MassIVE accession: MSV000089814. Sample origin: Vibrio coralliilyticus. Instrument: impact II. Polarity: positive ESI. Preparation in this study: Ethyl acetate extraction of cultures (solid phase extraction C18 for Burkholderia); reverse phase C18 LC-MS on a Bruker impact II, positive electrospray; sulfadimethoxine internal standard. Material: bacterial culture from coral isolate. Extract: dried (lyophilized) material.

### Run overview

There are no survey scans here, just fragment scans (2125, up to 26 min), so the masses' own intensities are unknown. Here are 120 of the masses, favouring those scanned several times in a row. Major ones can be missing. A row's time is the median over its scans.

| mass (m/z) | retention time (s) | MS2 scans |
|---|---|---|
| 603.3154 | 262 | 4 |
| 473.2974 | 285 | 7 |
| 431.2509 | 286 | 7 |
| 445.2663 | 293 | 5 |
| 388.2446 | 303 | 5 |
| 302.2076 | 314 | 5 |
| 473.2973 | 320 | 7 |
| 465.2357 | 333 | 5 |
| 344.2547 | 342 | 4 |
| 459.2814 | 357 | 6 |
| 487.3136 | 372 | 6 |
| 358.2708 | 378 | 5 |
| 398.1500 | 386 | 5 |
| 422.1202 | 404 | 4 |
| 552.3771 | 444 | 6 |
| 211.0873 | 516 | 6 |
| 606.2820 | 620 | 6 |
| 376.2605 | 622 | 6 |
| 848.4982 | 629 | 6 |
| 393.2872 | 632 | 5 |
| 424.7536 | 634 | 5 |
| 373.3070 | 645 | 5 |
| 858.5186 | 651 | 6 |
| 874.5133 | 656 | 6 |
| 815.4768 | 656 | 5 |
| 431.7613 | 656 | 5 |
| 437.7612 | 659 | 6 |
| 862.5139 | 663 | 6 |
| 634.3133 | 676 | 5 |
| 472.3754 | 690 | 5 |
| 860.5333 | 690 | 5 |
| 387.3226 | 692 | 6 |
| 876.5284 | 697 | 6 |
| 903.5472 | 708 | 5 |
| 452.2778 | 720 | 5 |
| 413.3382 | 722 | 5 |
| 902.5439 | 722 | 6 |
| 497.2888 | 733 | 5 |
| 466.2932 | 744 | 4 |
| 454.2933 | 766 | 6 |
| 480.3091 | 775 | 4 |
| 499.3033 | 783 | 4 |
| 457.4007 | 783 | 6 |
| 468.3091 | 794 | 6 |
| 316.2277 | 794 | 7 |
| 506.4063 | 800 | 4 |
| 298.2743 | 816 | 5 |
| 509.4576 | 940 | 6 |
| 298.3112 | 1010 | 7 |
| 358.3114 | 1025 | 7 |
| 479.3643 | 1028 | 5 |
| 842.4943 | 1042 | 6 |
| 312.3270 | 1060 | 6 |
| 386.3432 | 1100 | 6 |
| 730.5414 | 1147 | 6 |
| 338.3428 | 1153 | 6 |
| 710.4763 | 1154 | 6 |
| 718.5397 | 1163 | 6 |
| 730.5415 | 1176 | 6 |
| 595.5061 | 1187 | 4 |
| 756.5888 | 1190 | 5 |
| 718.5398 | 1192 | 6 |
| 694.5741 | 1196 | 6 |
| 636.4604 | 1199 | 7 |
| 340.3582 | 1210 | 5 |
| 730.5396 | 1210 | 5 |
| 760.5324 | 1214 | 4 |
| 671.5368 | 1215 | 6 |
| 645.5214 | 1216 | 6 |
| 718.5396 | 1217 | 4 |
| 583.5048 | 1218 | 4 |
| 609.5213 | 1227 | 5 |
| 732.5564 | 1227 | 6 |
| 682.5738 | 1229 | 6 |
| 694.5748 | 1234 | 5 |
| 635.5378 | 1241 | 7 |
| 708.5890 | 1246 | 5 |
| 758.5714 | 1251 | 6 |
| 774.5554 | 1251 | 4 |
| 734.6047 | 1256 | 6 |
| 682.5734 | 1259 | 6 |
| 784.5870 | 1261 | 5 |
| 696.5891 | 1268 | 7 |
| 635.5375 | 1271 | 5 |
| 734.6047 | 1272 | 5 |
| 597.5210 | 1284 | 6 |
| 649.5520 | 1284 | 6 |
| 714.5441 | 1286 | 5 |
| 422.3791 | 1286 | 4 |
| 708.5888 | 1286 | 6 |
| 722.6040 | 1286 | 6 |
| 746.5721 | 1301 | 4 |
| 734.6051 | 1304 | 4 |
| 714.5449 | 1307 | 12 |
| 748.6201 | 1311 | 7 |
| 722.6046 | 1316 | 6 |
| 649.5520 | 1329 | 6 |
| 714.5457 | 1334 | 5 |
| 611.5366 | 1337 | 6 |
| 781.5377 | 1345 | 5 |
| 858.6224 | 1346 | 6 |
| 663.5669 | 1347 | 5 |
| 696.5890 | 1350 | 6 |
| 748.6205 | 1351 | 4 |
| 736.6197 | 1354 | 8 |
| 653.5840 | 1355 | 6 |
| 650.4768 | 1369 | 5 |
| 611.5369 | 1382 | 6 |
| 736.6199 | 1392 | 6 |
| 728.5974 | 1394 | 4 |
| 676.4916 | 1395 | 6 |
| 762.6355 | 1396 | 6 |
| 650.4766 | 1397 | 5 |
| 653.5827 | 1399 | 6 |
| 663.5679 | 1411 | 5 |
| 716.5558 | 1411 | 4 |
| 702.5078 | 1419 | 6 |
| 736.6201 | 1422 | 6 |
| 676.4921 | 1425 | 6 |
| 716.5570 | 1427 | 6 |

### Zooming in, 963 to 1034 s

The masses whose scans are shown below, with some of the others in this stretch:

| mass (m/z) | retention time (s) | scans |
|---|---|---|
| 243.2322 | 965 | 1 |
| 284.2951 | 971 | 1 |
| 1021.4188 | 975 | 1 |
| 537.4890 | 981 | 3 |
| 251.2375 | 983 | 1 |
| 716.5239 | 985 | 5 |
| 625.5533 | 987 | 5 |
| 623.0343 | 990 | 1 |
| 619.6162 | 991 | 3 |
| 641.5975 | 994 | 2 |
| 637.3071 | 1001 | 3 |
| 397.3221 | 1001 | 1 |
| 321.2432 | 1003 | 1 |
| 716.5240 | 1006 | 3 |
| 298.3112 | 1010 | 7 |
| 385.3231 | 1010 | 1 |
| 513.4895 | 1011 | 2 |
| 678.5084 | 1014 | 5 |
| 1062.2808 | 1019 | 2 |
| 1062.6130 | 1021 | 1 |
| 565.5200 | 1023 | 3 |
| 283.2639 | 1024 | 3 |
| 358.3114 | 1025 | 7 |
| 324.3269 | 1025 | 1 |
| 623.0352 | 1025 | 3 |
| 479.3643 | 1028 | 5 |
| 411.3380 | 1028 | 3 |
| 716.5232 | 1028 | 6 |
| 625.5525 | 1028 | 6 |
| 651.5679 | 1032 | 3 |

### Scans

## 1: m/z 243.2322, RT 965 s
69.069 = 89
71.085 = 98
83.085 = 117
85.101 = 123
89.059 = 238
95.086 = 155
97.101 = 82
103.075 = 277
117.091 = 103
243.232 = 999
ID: A weak lead: FA 15:0, C15H30O2, [M+H]+. Estimated probability 0.65.
Peak formulas, by exact mass:
  69.069 = C5H9+
  71.085 = C5H11+
  83.085 = C6H11+
  85.101 = C6H13+
  95.086 = C7H11+
  97.101 = C7H13+
  103.075 = C5H11O2+
  117.091 = C6H13O2+
  243.232 = precursor

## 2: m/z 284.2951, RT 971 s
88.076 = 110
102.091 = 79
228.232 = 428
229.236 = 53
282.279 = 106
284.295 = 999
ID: C18H38NO+; most likely C18H37NO as [M+H]+. No structure assigned. Estimated probability 0.99.
Peak formulas, by exact mass:
  88.076 = C4H10NO+
  102.091 = C5H12NO+
  228.232 = C14H30NO+
  284.295 = precursor
Chance of each structure for C18H37NO [M+H]+:
  N-butyltetradecanamide, CCCCCCCCCCCCCC(=O)NCCCC, p=9%
  N-(2-methylpropyl)tetradecanamide, CCCCCCCCCCCCCC(=O)NCC(C)C (in silico), p=5%
  other, p=86%

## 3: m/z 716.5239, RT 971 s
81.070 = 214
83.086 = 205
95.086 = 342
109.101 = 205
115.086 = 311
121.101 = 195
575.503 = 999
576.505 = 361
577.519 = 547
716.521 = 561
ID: Lipid: PE 34:2 (C39H74NO8P, [M+H]+). Sum composition; the individual chains are not resolved.
Peak formulas, by exact mass:
  81.070 = C6H9+
  83.086 = C6H11+
  95.086 = C7H11+
  109.101 = C8H13+
  121.101 = C9H13+
  575.503 = C37H67O4+
  577.519 = C37H69O4+
  716.521 = precursor

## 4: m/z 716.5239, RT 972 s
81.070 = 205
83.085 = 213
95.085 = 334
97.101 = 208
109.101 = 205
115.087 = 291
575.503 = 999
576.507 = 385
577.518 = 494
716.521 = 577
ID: Fragments are those of a phosphatidylethanolamine. Mass fits PE 34:2, C39H74NO8P, as [M+H]+. Only the total of carbons and double bonds is known.
Peak formulas, by exact mass:
  81.070 = C6H9+
  83.085 = C6H11+
  95.085 = C7H11+
  97.101 = C7H13+
  109.101 = C8H13+
  575.503 = C37H67O4+
  577.518 = C37H69O4+
  716.521 = precursor

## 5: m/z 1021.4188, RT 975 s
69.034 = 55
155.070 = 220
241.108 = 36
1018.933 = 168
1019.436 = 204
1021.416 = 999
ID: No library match. No formula scored well. Fragments with one fitting formula: 155.070 C8H11O3+, 69.034 C4H5O+.

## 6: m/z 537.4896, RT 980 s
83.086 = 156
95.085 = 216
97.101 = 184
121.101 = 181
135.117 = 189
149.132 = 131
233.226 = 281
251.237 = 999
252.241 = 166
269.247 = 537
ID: Ion formula C34H65O4+; adduct and structure open. Estimated probability 1.00. Class: Fatty Acyls.
Peak formulas, by exact mass:
  83.086 = C6H11+
  95.085 = C7H11+
  97.101 = C7H13+
  121.101 = C9H13+
  135.117 = C10H15+
  149.132 = C11H17+
  233.226 = C17H29+
  251.237 = C17H31O+
  269.247 = C17H33O2+

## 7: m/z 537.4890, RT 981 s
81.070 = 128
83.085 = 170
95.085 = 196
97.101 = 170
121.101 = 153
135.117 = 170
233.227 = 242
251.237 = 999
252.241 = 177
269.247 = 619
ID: Ion formula C34H65O4+; adduct and structure open. Estimated probability 1.00. Class: Fatty Acyls.
Peak formulas, by exact mass:
  81.070 = C6H9+
  83.085 = C6H11+
  95.085 = C7H11+
  97.101 = C7H13+
  121.101 = C9H13+
  135.117 = C10H15+
  233.227 = C17H29+
  251.237 = C17H31O+
  269.247 = C17H33O2+

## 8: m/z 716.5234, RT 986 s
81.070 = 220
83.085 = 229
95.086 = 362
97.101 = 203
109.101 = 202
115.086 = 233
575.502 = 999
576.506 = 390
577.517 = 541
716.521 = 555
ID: phosphatidylethanolamine; PE 34:2; C39H74NO8P; [M+H]+. Only the total of carbons and double bonds is known.
Peak formulas, by exact mass:
  81.070 = C6H9+
  83.085 = C6H11+
  95.086 = C7H11+
  97.101 = C7H13+
  109.101 = C8H13+
  575.502 = C37H67O4+
  577.517 = C37H69O4+
  716.521 = precursor

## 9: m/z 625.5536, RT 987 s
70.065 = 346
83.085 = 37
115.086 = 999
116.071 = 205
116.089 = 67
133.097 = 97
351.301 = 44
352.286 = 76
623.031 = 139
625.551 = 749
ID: Tentatively CCCCCCCCCCCCCCCC(=O)OC(CCCCCCCCCCCCC)CC(=O)NC(CCCN)C(=O)O or a related isomer (C37H72N2O5, [M+H]+). Estimated probability 0.52. Class: Carboxylic acids and derivatives.
Peak formulas, by exact mass:
  70.065 = C4H8N+
  115.086 = C5H11N2O+
  116.071 = C5H10NO2+
  133.097 = C5H13N2O2+
  351.301 = C21H39N2O2+
  352.286 = C21H38NO3+
  625.551 = precursor
Chance of each structure for C37H72N2O5 [M+H]+:
  CCCCCCCCCCCCCCCC(=O)OC(CCCCCCCCCCCCC)CC(=O)NC(CCCN)C(=O)O, p=24%
  CCCCCCCCCCCCCCCC(=O)OC(CCCCCCCC)CCCCCCC(=O)NC(CCCN)C(=O)O, p=4%
  other, p=72%

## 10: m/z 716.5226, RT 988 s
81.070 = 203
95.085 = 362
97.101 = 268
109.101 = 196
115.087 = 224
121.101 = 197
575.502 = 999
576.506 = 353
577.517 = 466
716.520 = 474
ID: phosphatidylethanolamine; PE 34:2; C39H74NO8P; [M+H]+. Sum composition; the individual chains are not resolved.
Peak formulas, by exact mass:
  81.070 = C6H9+
  95.085 = C7H11+
  97.101 = C7H13+
  109.101 = C8H13+
  121.101 = C9H13+
  575.502 = C37H67O4+
  577.517 = C37H69O4+
  716.520 = precursor

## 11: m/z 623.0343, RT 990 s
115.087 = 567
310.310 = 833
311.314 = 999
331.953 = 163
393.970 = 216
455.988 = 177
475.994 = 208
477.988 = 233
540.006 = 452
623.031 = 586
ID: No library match. No formula scored well. Fragments with one fitting formula: 115.087 C5H11N2O+.

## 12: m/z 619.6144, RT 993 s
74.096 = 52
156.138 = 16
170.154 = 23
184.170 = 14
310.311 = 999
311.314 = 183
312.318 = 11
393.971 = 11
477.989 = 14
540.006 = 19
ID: Ion formula C40H79N2O2+; adduct and structure open. Estimated probability 0.95.
Peak formulas, by exact mass:
  74.096 = C4H12N+
  310.311 = C20H40NO+

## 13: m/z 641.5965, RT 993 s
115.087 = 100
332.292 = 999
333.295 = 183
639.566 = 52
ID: Ion formula C40H78N2NaO2+; adduct and structure open. Another ion of the same compound would help confirm this. Estimated probability 0.93.
Peak formulas, by exact mass:
  115.087 = C5H11N2O+
  332.292 = C20H39NNaO+

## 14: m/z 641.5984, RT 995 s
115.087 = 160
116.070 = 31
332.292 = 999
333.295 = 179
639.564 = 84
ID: Ion formula probably C40H78N2NaO2+. Another ion of the same compound would help confirm this. Estimated probability 0.85.
Peak formulas, by exact mass:
  115.087 = C5H11N2O+
  332.292 = C20H39NNaO+

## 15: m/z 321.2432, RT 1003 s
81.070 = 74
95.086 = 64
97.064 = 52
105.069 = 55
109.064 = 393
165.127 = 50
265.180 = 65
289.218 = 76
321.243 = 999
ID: C20H33O3+; most likely C20H32O3 as [M+H]+. No structure assigned. Estimated probability 0.81.
Peak formulas, by exact mass:
  81.070 = C6H9+
  95.086 = C7H11+
  97.064 = C6H9O+
  105.069 = C8H9+
  109.064 = C7H9O+
  165.127 = C11H17O+
  265.180 = C16H25O3+
  321.243 = precursor

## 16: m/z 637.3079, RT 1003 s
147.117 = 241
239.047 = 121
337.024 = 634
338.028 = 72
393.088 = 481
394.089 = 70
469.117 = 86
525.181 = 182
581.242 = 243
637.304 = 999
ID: Ion formula probably C33H51O8P2+. Estimated probability 0.58.
Peak formulas, by exact mass:
  147.117 = C11H15+
  239.047 = C11H12O4P+
  337.024 = C11H15O8P2+
  469.117 = C21H27O8P2+
  525.181 = C25H35O8P2+
  581.242 = C29H43O8P2+
  637.304 = precursor
Chance of each structure for C33H50O8P2 [M+H]+:
  CC(C)(C)c1ccc(OP2(=O)OCC3(CO2)COP(=O)(Oc2ccc(C(C)(C)C)cc2C(C)(C)C)OC3)c(C(C)(C)C)c1, p=47%
  other, p=53%

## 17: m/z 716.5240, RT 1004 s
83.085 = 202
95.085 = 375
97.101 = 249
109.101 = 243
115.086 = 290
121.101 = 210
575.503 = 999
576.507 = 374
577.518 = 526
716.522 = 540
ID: phosphatidylethanolamine; PE 34:2; C39H74NO8P; [M+H]+.
Peak formulas, by exact mass:
  83.085 = C6H11+
  95.085 = C7H11+
  97.101 = C7H13+
  109.101 = C8H13+
  121.101 = C9H13+
  575.503 = C37H67O4+
  577.518 = C37H69O4+
  716.522 = precursor

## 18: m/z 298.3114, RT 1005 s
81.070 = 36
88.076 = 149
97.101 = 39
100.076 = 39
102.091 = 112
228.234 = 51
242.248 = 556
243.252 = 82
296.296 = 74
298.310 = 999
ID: C19H40NO+; most likely C19H39NO as [M+H]+. No structure assigned. Estimated probability 0.97. Class: Fatty Acyls.
Peak formulas, by exact mass:
  81.070 = C6H9+
  88.076 = C4H10NO+
  97.101 = C7H13+
  100.076 = C5H10NO+
  102.091 = C5H12NO+
  242.248 = C15H32NO+
  298.310 = precursor

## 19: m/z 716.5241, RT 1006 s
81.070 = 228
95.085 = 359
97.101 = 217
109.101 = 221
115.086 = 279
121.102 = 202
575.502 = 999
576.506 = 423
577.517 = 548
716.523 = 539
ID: [M+H]+ of PE 34:2, C39H74NO8P (rule-based lipid annotation). Sum composition; the individual chains are not resolved.
Peak formulas, by exact mass:
  81.070 = C6H9+
  95.085 = C7H11+
  97.101 = C7H13+
  109.101 = C8H13+
  121.102 = C9H13+
  575.502 = C37H67O4+
  577.517 = C37H69O4+
  716.523 = precursor

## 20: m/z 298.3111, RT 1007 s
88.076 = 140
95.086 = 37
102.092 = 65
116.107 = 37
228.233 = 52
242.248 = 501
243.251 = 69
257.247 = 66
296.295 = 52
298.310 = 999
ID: Tentatively Hexadecanoic acid propylamide, CCCCCCCCCCCCCCCC(=O)NCCC or a related isomer (C19H39NO, [M+H]+). Estimated probability 0.50. Class: Fatty Acyls.
Peak formulas, by exact mass:
  88.076 = C4H10NO+
  95.086 = C7H11+
  102.092 = C5H12NO+
  116.107 = C6H14NO+
  228.233 = C14H30NO+
  242.248 = C15H32NO+
  298.310 = precursor

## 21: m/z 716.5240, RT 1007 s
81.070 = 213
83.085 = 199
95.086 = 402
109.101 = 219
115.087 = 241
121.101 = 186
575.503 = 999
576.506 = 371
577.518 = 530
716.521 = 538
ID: Level 3: PE 34:2 | C39H74NO8P | [M+H]+. Only the total of carbons and double bonds is known.
Peak formulas, by exact mass:
  81.070 = C6H9+
  83.085 = C6H11+
  95.086 = C7H11+
  109.101 = C8H13+
  121.101 = C9H13+
  575.503 = C37H67O4+
  577.518 = C37H69O4+
  716.521 = precursor

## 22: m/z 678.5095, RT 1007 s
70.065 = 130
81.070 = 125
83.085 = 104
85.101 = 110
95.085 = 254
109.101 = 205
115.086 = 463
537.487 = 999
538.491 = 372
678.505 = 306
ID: phosphatidylethanolamine; PE 31:0; C36H72NO8P; [M+H]+. Sum composition; the individual chains are not resolved.
Peak formulas, by exact mass:
  70.065 = C4H8N+
  81.070 = C6H9+
  83.085 = C6H11+
  85.101 = C6H13+
  95.085 = C7H11+
  109.101 = C8H13+
  537.487 = C34H65O4+
  678.505 = precursor

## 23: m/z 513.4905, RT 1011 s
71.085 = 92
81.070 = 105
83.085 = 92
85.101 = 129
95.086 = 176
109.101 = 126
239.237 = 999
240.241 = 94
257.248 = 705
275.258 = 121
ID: Ion formula C32H65O4+; adduct and structure open. Estimated probability 1.00. Class: Fatty Acyls.
Peak formulas, by exact mass:
  71.085 = C5H11+
  81.070 = C6H9+
  83.085 = C6H11+
  85.101 = C6H13+
  95.086 = C7H11+
  109.101 = C8H13+
  239.237 = C16H31O+
  257.248 = C16H33O2+
  275.258 = C16H35O3+

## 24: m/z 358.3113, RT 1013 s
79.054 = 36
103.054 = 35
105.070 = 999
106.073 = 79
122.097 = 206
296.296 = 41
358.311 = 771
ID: C24H40NO+; most likely C24H39NO as [M+H]+. No structure assigned. Estimated probability 0.82.
Peak formulas, by exact mass:
  105.070 = C8H9+
  122.097 = C8H12N+
  358.311 = precursor

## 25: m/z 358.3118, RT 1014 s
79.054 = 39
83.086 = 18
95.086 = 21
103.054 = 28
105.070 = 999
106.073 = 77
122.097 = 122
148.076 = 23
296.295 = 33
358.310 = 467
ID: C24H40NO+; most likely C24H39NO as [M+H]+. No structure assigned. Estimated probability 0.95.
Peak formulas, by exact mass:
  105.070 = C8H9+
  122.097 = C8H12N+
  358.310 = precursor

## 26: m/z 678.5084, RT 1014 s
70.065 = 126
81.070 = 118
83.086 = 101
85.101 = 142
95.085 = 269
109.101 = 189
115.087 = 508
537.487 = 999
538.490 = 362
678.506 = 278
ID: phosphatidylethanolamine; PE 31:0; C36H72NO8P; [M+H]+.
Peak formulas, by exact mass:
  70.065 = C4H8N+
  81.070 = C6H9+
  83.086 = C6H11+
  85.101 = C6H13+
  95.085 = C7H11+
  109.101 = C8H13+
  537.487 = C34H65O4+
  678.506 = precursor

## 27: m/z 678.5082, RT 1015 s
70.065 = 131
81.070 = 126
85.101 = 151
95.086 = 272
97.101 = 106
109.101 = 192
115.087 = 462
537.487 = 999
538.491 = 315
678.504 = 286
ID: [M+H]+ of PE 31:0, C36H72NO8P (rule-based lipid annotation).
Peak formulas, by exact mass:
  70.065 = C4H8N+
  81.070 = C6H9+
  85.101 = C6H13+
  95.086 = C7H11+
  97.101 = C7H13+
  109.101 = C8H13+
  537.487 = C34H65O4+
  678.504 = precursor

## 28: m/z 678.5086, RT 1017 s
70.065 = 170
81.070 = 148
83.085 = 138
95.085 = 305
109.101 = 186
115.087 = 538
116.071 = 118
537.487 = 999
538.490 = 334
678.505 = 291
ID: Fragments are those of a phosphatidylethanolamine. Mass fits PE 31:0, C36H72NO8P, as [M+H]+.
Peak formulas, by exact mass:
  70.065 = C4H8N+
  81.070 = C6H9+
  83.085 = C6H11+
  95.085 = C7H11+
  109.101 = C8H13+
  116.071 = C5H10NO2+
  537.487 = C34H65O4+
  678.505 = precursor

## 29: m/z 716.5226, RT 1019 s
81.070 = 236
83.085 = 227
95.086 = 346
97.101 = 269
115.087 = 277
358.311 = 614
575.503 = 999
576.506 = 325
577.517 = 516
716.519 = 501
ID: Level 3: PE 34:2 | C39H74NO8P | [M+H]+.
Peak formulas, by exact mass:
  81.070 = C6H9+
  83.085 = C6H11+
  95.086 = C7H11+
  97.101 = C7H13+
  358.311 = C24H40NO+
  575.503 = C37H67O4+
  577.517 = C37H69O4+
  716.519 = precursor

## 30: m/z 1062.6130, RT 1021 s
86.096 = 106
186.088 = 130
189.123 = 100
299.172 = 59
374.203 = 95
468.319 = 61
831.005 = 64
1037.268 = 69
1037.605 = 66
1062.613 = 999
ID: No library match. No formula scored well. Fragments with one fitting formula: 86.096 C5H12N+.

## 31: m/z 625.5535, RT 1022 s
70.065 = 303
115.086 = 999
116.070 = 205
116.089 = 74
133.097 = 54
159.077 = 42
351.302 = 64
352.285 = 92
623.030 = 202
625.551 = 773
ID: Tentatively CCCCCCCCCCCCCCCC(=O)OC(CCCCCCCCCCCCC)CC(=O)NC(CCCN)C(=O)O or a related isomer (C37H72N2O5, [M+H]+). Estimated probability 0.52. Class: Carboxylic acids and derivatives.
Peak formulas, by exact mass:
  70.065 = C4H8N+
  115.086 = C5H11N2O+
  116.070 = C5H10NO2+
  133.097 = C5H13N2O2+
  159.077 = C6H11N2O3+
  351.302 = C21H39N2O2+
  352.285 = C21H38NO3+
  625.551 = precursor
Chance of each structure for C37H72N2O5 [M+H]+:
  CCCCCCCCCCCCCCCC(=O)OC(CCCCCCCCCCCCC)CC(=O)NC(CCCN)C(=O)O, p=24%
  CCCCCCCCCCCCCCCC(=O)OC(CCCCCCCC)CCCCCCC(=O)NC(CCCN)C(=O)O, p=4%
  other, p=72%

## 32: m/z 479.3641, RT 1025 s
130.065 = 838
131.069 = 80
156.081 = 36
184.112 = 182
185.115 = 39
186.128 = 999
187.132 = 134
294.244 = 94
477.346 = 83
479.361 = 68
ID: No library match. Candidate ion formulas, none certain: C31H47N2O2+ 0.70. Top candidate: [M+H]+ of C31H46N2O2. If C31H47N2O2+: peaks explained: 294.244 C18H32NO2+, 186.128 C13H16N+, 184.112 C13H14N+, 130.065 C9H8N+.

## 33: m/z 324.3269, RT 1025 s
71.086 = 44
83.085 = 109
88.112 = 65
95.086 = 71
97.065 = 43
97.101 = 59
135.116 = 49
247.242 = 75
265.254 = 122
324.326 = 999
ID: Ion formula C21H42NO+; adduct and structure open. Estimated probability 1.00.
Peak formulas, by exact mass:
  71.086 = C5H11+
  83.085 = C6H11+
  88.112 = C5H14N+
  95.086 = C7H11+
  97.065 = C6H9O+
  97.101 = C7H13+
  135.116 = C10H15+
  247.242 = C18H31+
  324.326 = precursor

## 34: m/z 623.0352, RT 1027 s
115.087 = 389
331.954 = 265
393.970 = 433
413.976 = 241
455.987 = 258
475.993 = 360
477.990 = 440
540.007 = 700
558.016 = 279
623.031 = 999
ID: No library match. No formula scored well. Fragments with one fitting formula: 115.087 C5H11N2O+.

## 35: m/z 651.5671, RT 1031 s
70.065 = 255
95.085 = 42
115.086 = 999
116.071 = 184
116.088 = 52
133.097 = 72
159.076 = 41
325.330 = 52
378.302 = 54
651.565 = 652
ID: Tentatively CCCCCCCCC=CCCCCCCCCCCCC(=O)OC(CCCCC)CCCCCC(=O)NC(CCCN)C(=O)O or a related isomer (C39H74N2O5, [M+H]+). Estimated probability 0.52. Class: Carboxylic acids and derivatives.
Peak formulas, by exact mass:
  70.065 = C4H8N+
  95.085 = C7H11+
  115.086 = C5H11N2O+
  116.071 = C5H10NO2+
  133.097 = C5H13N2O2+
  159.076 = C6H11N2O3+
  651.565 = precursor

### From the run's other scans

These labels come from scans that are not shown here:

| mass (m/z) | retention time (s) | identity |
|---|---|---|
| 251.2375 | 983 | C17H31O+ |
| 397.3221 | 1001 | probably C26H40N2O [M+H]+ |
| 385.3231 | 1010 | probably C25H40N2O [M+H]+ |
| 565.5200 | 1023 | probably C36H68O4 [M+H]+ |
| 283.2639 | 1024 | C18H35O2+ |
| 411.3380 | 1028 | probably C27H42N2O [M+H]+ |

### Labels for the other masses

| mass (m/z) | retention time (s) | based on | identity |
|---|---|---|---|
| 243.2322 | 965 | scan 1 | tentatively FA 15:0, C15H30O2 [M+H]+ |
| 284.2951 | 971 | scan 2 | probably C18H37NO [M+H]+ |
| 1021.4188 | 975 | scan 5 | not assigned |
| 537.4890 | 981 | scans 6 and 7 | C34H65O4+ |
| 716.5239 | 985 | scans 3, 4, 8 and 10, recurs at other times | PE 34:2, C39H74NO8P [M+H]+ (perhaps background, or a peak's tail) |
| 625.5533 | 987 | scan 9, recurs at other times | tentatively CCCCCCCCCCCCCCCC(=O)OC(CCCCCCCCCCCCC)CC(=O)NC(CCCN)C(=O)O or an isomer, C37H72N2O5 [M+H]+ (perhaps background, or a peak's tail) |
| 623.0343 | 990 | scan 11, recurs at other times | not assigned (perhaps background, or a peak's tail) |
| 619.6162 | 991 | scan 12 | C40H79N2O2+ |
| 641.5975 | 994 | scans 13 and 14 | probably C40H78N2NaO2+ |
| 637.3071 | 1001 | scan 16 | tentatively C33H51O8P2+ |
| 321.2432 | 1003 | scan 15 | probably C20H32O3 [M+H]+ |
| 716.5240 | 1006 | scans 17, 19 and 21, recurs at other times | PE 34:2, C39H74NO8P [M+H]+ (perhaps background, or a peak's tail) |
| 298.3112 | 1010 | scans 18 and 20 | tentatively Hexadecanoic acid propylamide or an isomer, C19H39NO [M+H]+ |
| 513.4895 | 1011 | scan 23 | C32H65O4+ |
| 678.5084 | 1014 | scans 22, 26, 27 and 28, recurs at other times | PE 31:0, C36H72NO8P [M+H]+ (perhaps background, or a peak's tail) |
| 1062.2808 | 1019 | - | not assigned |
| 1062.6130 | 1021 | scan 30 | not assigned |
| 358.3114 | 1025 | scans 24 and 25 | probably C24H39NO [M+H]+ |
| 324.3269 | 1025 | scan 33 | C21H42NO+ |
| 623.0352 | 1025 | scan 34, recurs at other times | not assigned (perhaps background, or a peak's tail) |
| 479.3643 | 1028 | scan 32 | not assigned |
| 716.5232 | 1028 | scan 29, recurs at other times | PE 34:2, C39H74NO8P [M+H]+ (perhaps background, or a peak's tail) |
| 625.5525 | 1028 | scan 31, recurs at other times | tentatively CCCCCCCCCCCCCCCC(=O)OC(CCCCCCCCCCCCC)CC(=O)NC(CCCN)C(=O)O or an isomer, C37H72N2O5 [M+H]+ (perhaps background, or a peak's tail) |
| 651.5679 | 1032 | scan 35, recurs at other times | tentatively CCCCCCCCC=CCCCCCCCCCCCC(=O)OC(CCCCC)CCCCCC(=O)NC(CCCN)C(=O)O or an isomer, C39H74N2O5 [M+H]+ (perhaps background, or a peak's tail) |